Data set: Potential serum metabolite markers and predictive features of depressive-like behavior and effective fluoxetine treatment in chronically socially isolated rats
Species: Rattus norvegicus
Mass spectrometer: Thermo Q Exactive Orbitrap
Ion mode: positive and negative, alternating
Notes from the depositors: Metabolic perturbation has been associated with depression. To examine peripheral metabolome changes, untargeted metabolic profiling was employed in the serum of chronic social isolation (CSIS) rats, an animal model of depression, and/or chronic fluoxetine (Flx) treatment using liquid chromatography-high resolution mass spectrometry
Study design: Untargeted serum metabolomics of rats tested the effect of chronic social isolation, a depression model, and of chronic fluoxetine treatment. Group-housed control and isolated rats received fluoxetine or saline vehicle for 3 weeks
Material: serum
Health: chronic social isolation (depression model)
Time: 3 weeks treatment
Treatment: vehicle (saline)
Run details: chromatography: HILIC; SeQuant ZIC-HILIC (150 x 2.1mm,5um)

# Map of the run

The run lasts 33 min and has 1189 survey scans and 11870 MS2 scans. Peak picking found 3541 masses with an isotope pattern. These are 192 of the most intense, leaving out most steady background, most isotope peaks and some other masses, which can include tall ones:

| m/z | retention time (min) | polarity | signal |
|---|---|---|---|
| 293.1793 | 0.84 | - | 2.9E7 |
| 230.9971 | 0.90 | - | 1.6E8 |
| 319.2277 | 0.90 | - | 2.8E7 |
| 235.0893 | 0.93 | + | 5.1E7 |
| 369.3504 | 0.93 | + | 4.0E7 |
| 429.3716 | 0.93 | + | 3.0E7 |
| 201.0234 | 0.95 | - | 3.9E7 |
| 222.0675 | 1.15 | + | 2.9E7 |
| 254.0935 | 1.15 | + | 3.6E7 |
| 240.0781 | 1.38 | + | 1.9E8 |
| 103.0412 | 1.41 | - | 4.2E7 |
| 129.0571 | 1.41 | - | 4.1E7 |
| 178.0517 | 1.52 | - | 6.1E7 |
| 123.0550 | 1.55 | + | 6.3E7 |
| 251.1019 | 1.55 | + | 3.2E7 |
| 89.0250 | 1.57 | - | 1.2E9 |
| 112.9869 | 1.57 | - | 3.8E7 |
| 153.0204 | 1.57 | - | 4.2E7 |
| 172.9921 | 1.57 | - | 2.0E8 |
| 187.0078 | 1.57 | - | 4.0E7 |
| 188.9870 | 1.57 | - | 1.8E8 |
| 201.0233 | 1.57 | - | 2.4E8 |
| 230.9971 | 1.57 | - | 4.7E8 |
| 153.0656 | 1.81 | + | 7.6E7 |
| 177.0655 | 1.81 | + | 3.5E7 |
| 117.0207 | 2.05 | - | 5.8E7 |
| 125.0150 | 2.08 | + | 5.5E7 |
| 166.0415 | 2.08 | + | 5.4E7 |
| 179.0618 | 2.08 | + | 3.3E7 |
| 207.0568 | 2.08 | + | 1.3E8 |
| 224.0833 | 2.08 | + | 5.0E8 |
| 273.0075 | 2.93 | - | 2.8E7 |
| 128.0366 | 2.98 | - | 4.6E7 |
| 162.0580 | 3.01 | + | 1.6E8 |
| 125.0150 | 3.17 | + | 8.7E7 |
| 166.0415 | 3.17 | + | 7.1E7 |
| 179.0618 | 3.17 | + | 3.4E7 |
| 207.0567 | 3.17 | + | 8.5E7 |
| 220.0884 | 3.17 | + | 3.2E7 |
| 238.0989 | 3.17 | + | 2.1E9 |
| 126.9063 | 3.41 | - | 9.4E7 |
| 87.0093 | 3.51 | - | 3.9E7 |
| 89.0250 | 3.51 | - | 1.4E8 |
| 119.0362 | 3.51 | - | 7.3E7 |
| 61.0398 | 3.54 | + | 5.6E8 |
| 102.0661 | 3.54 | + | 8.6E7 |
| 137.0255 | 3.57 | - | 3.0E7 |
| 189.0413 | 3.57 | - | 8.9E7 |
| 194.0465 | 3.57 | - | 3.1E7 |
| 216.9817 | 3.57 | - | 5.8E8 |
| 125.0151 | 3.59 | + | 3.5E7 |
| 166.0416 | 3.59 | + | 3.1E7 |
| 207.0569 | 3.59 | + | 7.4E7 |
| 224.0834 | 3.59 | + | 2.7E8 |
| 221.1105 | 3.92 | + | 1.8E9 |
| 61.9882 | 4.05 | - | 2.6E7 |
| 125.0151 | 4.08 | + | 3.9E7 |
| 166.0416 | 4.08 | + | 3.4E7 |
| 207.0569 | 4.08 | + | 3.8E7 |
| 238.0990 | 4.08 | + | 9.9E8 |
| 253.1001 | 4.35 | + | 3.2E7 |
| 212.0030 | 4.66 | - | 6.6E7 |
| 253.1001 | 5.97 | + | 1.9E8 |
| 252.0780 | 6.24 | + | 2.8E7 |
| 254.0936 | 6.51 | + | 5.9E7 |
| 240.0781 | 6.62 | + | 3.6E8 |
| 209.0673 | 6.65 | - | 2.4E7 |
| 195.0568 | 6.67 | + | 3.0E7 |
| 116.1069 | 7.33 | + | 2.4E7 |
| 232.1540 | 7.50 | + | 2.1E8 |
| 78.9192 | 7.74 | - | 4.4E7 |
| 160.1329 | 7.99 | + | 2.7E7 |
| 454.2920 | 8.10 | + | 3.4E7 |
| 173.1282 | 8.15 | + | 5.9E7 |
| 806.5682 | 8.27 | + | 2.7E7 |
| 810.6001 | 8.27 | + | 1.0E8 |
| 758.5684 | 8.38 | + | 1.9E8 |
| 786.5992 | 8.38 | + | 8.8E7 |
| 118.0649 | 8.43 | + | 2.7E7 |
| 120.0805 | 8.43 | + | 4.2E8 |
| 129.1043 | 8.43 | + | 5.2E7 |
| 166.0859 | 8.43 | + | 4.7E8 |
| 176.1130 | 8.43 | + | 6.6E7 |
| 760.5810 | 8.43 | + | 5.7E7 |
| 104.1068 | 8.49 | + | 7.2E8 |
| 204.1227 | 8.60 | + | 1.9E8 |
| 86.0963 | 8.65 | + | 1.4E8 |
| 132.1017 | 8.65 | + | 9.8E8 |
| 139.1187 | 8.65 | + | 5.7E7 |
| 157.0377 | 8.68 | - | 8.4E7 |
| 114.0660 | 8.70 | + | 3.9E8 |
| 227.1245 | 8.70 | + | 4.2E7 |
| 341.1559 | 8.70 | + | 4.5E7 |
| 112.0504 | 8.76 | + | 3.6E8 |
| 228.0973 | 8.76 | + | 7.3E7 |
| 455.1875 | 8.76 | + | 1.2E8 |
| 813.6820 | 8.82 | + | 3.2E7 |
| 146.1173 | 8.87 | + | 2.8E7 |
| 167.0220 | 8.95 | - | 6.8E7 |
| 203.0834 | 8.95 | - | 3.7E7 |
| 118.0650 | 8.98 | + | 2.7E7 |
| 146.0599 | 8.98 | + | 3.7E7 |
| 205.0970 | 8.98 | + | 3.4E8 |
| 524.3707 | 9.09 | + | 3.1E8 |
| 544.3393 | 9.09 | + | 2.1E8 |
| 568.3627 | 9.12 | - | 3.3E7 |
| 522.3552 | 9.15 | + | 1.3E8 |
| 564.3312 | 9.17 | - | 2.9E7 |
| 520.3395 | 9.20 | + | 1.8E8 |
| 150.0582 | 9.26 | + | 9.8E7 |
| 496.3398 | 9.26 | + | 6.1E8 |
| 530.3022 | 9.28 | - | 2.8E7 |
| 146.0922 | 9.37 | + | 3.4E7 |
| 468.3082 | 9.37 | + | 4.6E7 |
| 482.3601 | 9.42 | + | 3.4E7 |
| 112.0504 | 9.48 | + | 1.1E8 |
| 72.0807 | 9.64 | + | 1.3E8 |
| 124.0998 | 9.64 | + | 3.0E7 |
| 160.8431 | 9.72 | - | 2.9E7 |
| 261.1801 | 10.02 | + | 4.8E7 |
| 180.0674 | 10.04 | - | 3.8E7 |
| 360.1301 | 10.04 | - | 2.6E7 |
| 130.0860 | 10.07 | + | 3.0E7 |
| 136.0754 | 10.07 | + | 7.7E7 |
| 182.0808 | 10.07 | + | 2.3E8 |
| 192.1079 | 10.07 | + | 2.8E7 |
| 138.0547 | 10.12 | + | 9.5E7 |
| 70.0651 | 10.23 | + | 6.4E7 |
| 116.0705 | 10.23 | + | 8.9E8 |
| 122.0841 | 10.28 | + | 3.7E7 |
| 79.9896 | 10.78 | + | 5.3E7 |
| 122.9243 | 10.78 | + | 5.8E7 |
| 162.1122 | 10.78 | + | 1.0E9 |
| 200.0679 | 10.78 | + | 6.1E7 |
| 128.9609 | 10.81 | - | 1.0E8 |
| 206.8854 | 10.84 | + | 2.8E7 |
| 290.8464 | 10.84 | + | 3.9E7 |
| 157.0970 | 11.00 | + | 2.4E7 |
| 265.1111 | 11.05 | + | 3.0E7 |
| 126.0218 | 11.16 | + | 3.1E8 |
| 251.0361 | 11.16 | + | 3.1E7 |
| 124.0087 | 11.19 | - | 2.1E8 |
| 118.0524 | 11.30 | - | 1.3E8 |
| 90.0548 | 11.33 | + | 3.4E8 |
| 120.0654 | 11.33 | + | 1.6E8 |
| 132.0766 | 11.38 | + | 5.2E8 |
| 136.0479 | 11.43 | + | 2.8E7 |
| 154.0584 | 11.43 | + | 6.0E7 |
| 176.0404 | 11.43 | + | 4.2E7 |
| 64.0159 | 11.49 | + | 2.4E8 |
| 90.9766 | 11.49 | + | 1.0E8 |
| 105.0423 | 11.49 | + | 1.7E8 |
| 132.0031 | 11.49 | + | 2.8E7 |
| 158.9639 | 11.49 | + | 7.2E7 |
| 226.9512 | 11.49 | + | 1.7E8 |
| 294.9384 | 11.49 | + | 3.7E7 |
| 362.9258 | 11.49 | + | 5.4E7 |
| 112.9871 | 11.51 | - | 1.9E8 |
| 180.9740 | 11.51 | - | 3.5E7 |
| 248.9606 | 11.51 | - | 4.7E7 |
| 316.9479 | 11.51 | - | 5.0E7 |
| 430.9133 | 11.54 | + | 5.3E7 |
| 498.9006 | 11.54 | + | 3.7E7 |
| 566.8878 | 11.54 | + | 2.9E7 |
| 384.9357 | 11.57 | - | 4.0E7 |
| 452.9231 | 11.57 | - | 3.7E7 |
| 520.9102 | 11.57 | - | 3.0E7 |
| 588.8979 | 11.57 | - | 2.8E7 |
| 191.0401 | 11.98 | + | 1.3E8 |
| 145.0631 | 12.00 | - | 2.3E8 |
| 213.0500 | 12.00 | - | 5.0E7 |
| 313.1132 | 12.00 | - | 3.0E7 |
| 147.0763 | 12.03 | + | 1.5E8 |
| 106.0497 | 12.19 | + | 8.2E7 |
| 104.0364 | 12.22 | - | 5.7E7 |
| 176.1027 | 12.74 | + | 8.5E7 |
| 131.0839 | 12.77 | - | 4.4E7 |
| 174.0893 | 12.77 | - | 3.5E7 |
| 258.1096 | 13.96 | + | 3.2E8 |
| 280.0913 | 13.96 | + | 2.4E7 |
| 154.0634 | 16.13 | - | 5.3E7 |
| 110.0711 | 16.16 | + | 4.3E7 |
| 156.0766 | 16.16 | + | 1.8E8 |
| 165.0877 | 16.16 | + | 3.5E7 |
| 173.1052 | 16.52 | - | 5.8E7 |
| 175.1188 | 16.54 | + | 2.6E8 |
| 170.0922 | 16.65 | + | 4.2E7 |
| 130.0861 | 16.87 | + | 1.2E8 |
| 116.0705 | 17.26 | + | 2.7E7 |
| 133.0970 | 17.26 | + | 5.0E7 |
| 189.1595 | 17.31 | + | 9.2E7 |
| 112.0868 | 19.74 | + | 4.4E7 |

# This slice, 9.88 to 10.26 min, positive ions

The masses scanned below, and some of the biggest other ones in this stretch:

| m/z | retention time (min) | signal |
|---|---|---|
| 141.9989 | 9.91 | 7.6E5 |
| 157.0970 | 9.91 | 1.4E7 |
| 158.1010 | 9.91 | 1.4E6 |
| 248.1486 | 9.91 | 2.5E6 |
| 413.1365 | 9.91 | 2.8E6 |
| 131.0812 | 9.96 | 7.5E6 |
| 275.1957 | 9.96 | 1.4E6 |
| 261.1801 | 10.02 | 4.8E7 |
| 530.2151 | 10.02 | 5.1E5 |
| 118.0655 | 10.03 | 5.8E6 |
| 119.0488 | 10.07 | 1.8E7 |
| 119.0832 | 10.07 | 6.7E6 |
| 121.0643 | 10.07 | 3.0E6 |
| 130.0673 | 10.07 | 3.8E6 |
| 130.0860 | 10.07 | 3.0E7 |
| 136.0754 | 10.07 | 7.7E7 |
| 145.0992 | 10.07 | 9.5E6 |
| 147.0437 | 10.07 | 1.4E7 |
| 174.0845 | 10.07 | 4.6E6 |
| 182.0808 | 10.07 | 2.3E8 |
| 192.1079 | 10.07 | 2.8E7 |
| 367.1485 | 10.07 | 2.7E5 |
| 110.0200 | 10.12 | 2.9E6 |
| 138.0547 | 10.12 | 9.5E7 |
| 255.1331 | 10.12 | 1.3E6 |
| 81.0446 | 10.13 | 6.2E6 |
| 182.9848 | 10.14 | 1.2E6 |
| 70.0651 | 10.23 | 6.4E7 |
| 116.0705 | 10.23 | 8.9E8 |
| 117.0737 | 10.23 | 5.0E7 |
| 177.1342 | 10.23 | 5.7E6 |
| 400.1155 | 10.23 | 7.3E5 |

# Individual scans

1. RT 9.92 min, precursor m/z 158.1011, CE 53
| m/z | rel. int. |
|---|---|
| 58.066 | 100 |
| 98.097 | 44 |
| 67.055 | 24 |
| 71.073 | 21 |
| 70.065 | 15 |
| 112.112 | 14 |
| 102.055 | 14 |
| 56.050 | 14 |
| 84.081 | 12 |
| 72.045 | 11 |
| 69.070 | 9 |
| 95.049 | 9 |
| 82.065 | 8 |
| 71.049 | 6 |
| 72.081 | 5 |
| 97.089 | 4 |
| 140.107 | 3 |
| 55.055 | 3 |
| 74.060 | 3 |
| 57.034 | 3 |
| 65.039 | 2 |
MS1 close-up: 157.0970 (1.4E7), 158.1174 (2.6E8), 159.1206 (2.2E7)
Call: No confident formula. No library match. The spectrum may be mixed.

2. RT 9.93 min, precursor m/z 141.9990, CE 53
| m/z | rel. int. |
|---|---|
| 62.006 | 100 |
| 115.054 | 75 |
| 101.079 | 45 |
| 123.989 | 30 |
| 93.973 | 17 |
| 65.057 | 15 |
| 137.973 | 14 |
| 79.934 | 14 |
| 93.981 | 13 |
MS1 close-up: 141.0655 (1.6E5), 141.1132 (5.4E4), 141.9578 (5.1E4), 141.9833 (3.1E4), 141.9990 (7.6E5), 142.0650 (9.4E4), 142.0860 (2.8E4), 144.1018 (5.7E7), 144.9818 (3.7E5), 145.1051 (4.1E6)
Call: Neutral losses: H2O to 123.989. No confident formula. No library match.

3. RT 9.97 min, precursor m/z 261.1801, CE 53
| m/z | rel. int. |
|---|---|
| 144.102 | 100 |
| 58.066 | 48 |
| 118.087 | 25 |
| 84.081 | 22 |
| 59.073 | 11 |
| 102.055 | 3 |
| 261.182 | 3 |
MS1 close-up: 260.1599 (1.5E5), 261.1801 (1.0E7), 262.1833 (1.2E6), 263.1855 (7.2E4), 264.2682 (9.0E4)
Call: Best ion formula, uncertain: C12H25N2O4+.
Peak formulas, by exact mass:
- 58.066: C3H8N+
- 84.081: C5H10N+
- 118.087: C5H12NO2+
- 144.102: C7H14NO2+
- 261.182: precursor

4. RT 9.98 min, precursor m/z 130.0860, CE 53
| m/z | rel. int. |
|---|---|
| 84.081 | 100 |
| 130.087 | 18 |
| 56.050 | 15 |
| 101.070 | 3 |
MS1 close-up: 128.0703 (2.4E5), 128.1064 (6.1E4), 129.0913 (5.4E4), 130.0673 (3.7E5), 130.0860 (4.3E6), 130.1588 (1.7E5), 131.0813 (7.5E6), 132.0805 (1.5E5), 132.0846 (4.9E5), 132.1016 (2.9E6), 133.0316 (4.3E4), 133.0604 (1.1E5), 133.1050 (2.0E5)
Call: C6H12NO2+; most likely C6H11NO2 as [M+H]+. No structure assigned.
Peak formulas, by exact mass:
- 56.050: C3H6N+ (loss of C3H6O2)
- 84.081: C5H10N+ (loss of CH2O2)
- 130.087: precursor
Possible structures for C6H11NO2 [M+H]+ (probability):
- Pipecolic acid, O=C(O)C1CCCCN1, p=27%
- not listed, p=73%

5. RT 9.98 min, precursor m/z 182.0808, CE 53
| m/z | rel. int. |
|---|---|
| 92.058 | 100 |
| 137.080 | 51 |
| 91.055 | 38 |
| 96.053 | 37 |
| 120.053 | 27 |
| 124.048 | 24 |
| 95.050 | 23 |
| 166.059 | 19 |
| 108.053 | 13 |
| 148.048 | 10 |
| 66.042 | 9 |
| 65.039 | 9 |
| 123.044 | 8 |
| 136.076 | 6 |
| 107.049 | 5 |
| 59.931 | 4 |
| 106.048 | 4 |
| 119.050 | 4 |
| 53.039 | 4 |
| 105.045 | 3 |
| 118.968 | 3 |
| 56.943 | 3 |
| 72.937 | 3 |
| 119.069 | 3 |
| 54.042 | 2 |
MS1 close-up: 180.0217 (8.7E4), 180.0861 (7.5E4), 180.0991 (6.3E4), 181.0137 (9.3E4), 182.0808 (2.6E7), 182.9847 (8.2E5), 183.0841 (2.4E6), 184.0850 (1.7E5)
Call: Composition C9H12NO3+; not identified further. Some main peaks are unassigned, so the spectrum may be mixed.

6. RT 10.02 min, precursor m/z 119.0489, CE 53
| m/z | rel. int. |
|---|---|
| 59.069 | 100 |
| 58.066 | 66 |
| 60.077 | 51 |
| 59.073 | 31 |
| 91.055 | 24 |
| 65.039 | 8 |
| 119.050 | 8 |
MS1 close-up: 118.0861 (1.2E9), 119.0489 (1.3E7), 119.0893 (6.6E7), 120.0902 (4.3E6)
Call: Composition C8H7O+; not identified further. May be an in-source fragment. The spectrum may be mixed.

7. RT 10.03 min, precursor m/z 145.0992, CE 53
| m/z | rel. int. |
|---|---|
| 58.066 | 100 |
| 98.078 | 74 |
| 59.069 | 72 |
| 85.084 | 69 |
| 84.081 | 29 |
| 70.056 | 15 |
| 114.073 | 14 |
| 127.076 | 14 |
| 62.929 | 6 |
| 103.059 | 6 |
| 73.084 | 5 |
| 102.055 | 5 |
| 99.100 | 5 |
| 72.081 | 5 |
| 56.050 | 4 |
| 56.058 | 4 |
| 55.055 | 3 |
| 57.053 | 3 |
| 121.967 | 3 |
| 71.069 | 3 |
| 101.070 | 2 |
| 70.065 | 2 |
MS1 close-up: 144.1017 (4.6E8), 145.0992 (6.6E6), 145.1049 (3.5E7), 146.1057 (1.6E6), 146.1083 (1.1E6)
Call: No confident formula. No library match. The spectrum may be mixed.

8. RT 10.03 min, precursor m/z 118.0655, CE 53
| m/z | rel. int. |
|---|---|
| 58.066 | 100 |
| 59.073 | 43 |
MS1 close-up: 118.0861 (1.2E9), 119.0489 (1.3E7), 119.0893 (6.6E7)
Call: Composition C8H8N+; not identified further. The spectrum may be mixed.

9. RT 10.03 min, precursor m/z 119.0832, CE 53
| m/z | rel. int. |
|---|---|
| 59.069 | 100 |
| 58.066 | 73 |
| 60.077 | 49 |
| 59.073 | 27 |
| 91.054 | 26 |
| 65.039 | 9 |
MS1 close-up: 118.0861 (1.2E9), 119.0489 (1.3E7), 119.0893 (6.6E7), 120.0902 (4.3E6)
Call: No confident formula. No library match. The spectrum may be mixed.

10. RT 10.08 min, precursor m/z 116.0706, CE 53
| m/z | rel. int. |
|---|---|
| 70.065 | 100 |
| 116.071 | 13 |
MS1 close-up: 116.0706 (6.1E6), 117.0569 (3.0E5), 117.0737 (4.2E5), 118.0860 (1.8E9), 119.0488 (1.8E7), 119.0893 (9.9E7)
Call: [M+H]+ of C5H9NO2, probably Proline, O=C(O)C1CCCN1. A better scan would help confirm this.
Peak formulas, by exact mass:
- 70.065: C4H8N+ pyrrolinium (proline/pyrrolidine immonium)
- 116.071: precursor
Possible structures for C5H9NO2 [M+H]+ (probability):
- Proline, O=C(O)C1CCCN1, p=75%
- 2-(prop-1-enylamino)acetic acid, CC=CNCC(=O)O, p=3%
- not listed, p=22%

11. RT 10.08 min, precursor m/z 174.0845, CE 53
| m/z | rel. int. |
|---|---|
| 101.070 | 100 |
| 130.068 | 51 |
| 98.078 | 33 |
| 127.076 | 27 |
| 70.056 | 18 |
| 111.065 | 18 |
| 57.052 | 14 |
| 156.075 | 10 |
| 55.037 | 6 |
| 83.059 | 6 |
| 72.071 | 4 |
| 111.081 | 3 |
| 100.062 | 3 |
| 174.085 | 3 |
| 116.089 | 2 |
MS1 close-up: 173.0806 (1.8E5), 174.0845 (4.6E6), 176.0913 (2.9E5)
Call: Neutral losses: H2O to 156.075. No confident formula. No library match.

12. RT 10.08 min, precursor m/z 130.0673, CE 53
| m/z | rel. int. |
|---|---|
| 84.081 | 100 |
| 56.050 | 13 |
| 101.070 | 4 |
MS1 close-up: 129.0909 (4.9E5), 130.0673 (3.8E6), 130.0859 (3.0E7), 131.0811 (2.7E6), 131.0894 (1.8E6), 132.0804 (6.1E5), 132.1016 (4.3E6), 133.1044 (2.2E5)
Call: Best ion formula, uncertain: C6H12NS+. The spectrum may be mixed.
Peak formulas, by exact mass:
- 56.050: C3H6N+ (loss of C3H6S)
- 84.081: C5H10N+ (loss of CH2S)

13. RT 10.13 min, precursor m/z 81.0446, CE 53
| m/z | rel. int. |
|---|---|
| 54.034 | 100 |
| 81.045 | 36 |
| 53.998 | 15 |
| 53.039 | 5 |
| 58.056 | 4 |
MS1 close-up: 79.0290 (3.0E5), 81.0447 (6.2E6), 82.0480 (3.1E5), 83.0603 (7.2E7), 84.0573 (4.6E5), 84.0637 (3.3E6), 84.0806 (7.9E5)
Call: C4H5N2+; most likely C4H4N2 as [M+H]+. No structure assigned.
Peak formulas, by exact mass:
- 54.034: C3H4N+ (loss of HCN)
- 81.045: precursor
Possible structures (probability):
- Pyrimidine, c1cncnc1 as [M+H]+, p=18%
- 1H-imidazol-5-ylmethanol, OCc1cnc[nH]1 as [M+H-H2O]+, p=7%
- Pyrazine, c1cnccn1 as [M+H]+, p=3%
- not listed, p=72%

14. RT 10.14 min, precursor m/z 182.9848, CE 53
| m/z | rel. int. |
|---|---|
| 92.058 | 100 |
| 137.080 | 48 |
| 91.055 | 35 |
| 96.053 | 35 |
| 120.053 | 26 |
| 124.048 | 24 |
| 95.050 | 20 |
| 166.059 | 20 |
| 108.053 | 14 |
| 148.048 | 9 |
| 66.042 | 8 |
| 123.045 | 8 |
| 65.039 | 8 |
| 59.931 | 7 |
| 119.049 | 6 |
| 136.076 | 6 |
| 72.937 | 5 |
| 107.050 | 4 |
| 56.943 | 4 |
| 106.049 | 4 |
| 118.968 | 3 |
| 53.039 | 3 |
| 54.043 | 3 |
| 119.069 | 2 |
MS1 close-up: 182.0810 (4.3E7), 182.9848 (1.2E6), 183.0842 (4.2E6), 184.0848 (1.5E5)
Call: Reads as inorganic or metal-containing ion. A better scan would help confirm this. The spectrum may be mixed.

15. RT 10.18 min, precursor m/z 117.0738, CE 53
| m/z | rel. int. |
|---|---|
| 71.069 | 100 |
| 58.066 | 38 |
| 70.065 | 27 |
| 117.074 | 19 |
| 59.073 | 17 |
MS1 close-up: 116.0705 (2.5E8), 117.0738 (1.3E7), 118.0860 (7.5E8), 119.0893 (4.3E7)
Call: Composition C5H10NO2+; not identified further. What was isolated is the M+1 isotope of that ion.

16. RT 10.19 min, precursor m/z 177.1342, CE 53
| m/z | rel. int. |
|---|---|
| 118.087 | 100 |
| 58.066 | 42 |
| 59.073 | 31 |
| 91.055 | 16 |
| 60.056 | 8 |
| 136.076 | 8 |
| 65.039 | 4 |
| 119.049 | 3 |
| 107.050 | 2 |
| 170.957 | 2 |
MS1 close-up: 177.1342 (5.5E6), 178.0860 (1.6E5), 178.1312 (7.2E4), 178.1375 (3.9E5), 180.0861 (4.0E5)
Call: Best ion formula, uncertain: C6H17N4O2+.
Peak formulas, by exact mass:
- 58.066: C3H8N+
- 118.087: C5H12NO2+ (loss of CH5N3)

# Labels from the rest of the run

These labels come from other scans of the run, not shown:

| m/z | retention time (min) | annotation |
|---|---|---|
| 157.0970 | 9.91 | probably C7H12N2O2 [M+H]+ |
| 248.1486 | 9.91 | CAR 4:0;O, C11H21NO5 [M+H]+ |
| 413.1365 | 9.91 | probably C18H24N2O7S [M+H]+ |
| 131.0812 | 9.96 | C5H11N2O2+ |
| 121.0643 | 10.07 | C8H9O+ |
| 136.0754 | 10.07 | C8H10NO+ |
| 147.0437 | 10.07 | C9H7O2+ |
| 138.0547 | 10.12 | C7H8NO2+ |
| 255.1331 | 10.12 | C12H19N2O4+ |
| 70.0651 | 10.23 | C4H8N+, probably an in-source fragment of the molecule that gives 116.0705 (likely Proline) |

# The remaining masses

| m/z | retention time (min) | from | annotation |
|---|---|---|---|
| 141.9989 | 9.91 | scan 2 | not assigned |
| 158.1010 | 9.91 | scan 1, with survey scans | probably an isotope peak of 157.0970 |
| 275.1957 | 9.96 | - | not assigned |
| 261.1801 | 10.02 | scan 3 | tentatively C12H25N2O4+ |
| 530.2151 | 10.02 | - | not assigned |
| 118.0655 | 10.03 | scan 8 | probably C8H8N+ (the spectrum may be mixed) |
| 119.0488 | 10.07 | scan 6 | probably C8H7O+ (the spectrum may be mixed) |
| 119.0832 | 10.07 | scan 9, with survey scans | probably an isotope peak of 118.0860 |
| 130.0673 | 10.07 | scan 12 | tentatively C6H12NS+ (the spectrum may be mixed) |
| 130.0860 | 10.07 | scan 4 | probably C6H11NO2 [M+H]+ |
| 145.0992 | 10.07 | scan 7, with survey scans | probably an isotope peak of 144.1017 |
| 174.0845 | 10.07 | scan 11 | not assigned |
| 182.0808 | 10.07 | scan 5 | probably C9H12NO3+ (the spectrum may be mixed) |
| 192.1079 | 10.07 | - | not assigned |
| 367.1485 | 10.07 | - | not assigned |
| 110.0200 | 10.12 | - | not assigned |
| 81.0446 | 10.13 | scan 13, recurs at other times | probably C4H4N2 [M+H]+ (perhaps background, or a peak's tail) |
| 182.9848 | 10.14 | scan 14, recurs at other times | probably an inorganic or metal-containing ion (perhaps background, or a peak's tail) |
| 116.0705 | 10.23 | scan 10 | likely Proline, C5H9NO2 [M+H]+ |
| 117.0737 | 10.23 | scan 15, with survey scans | probably an isotope peak of 116.0705 |
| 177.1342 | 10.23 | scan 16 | tentatively C6H17N4O2+ |
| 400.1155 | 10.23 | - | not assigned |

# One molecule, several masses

- At 10.23 min, 2 masses probably come from one molecule, likely Proline (C5H9NO2): 116.0705 [M+H]+ and 70.0651 fragment.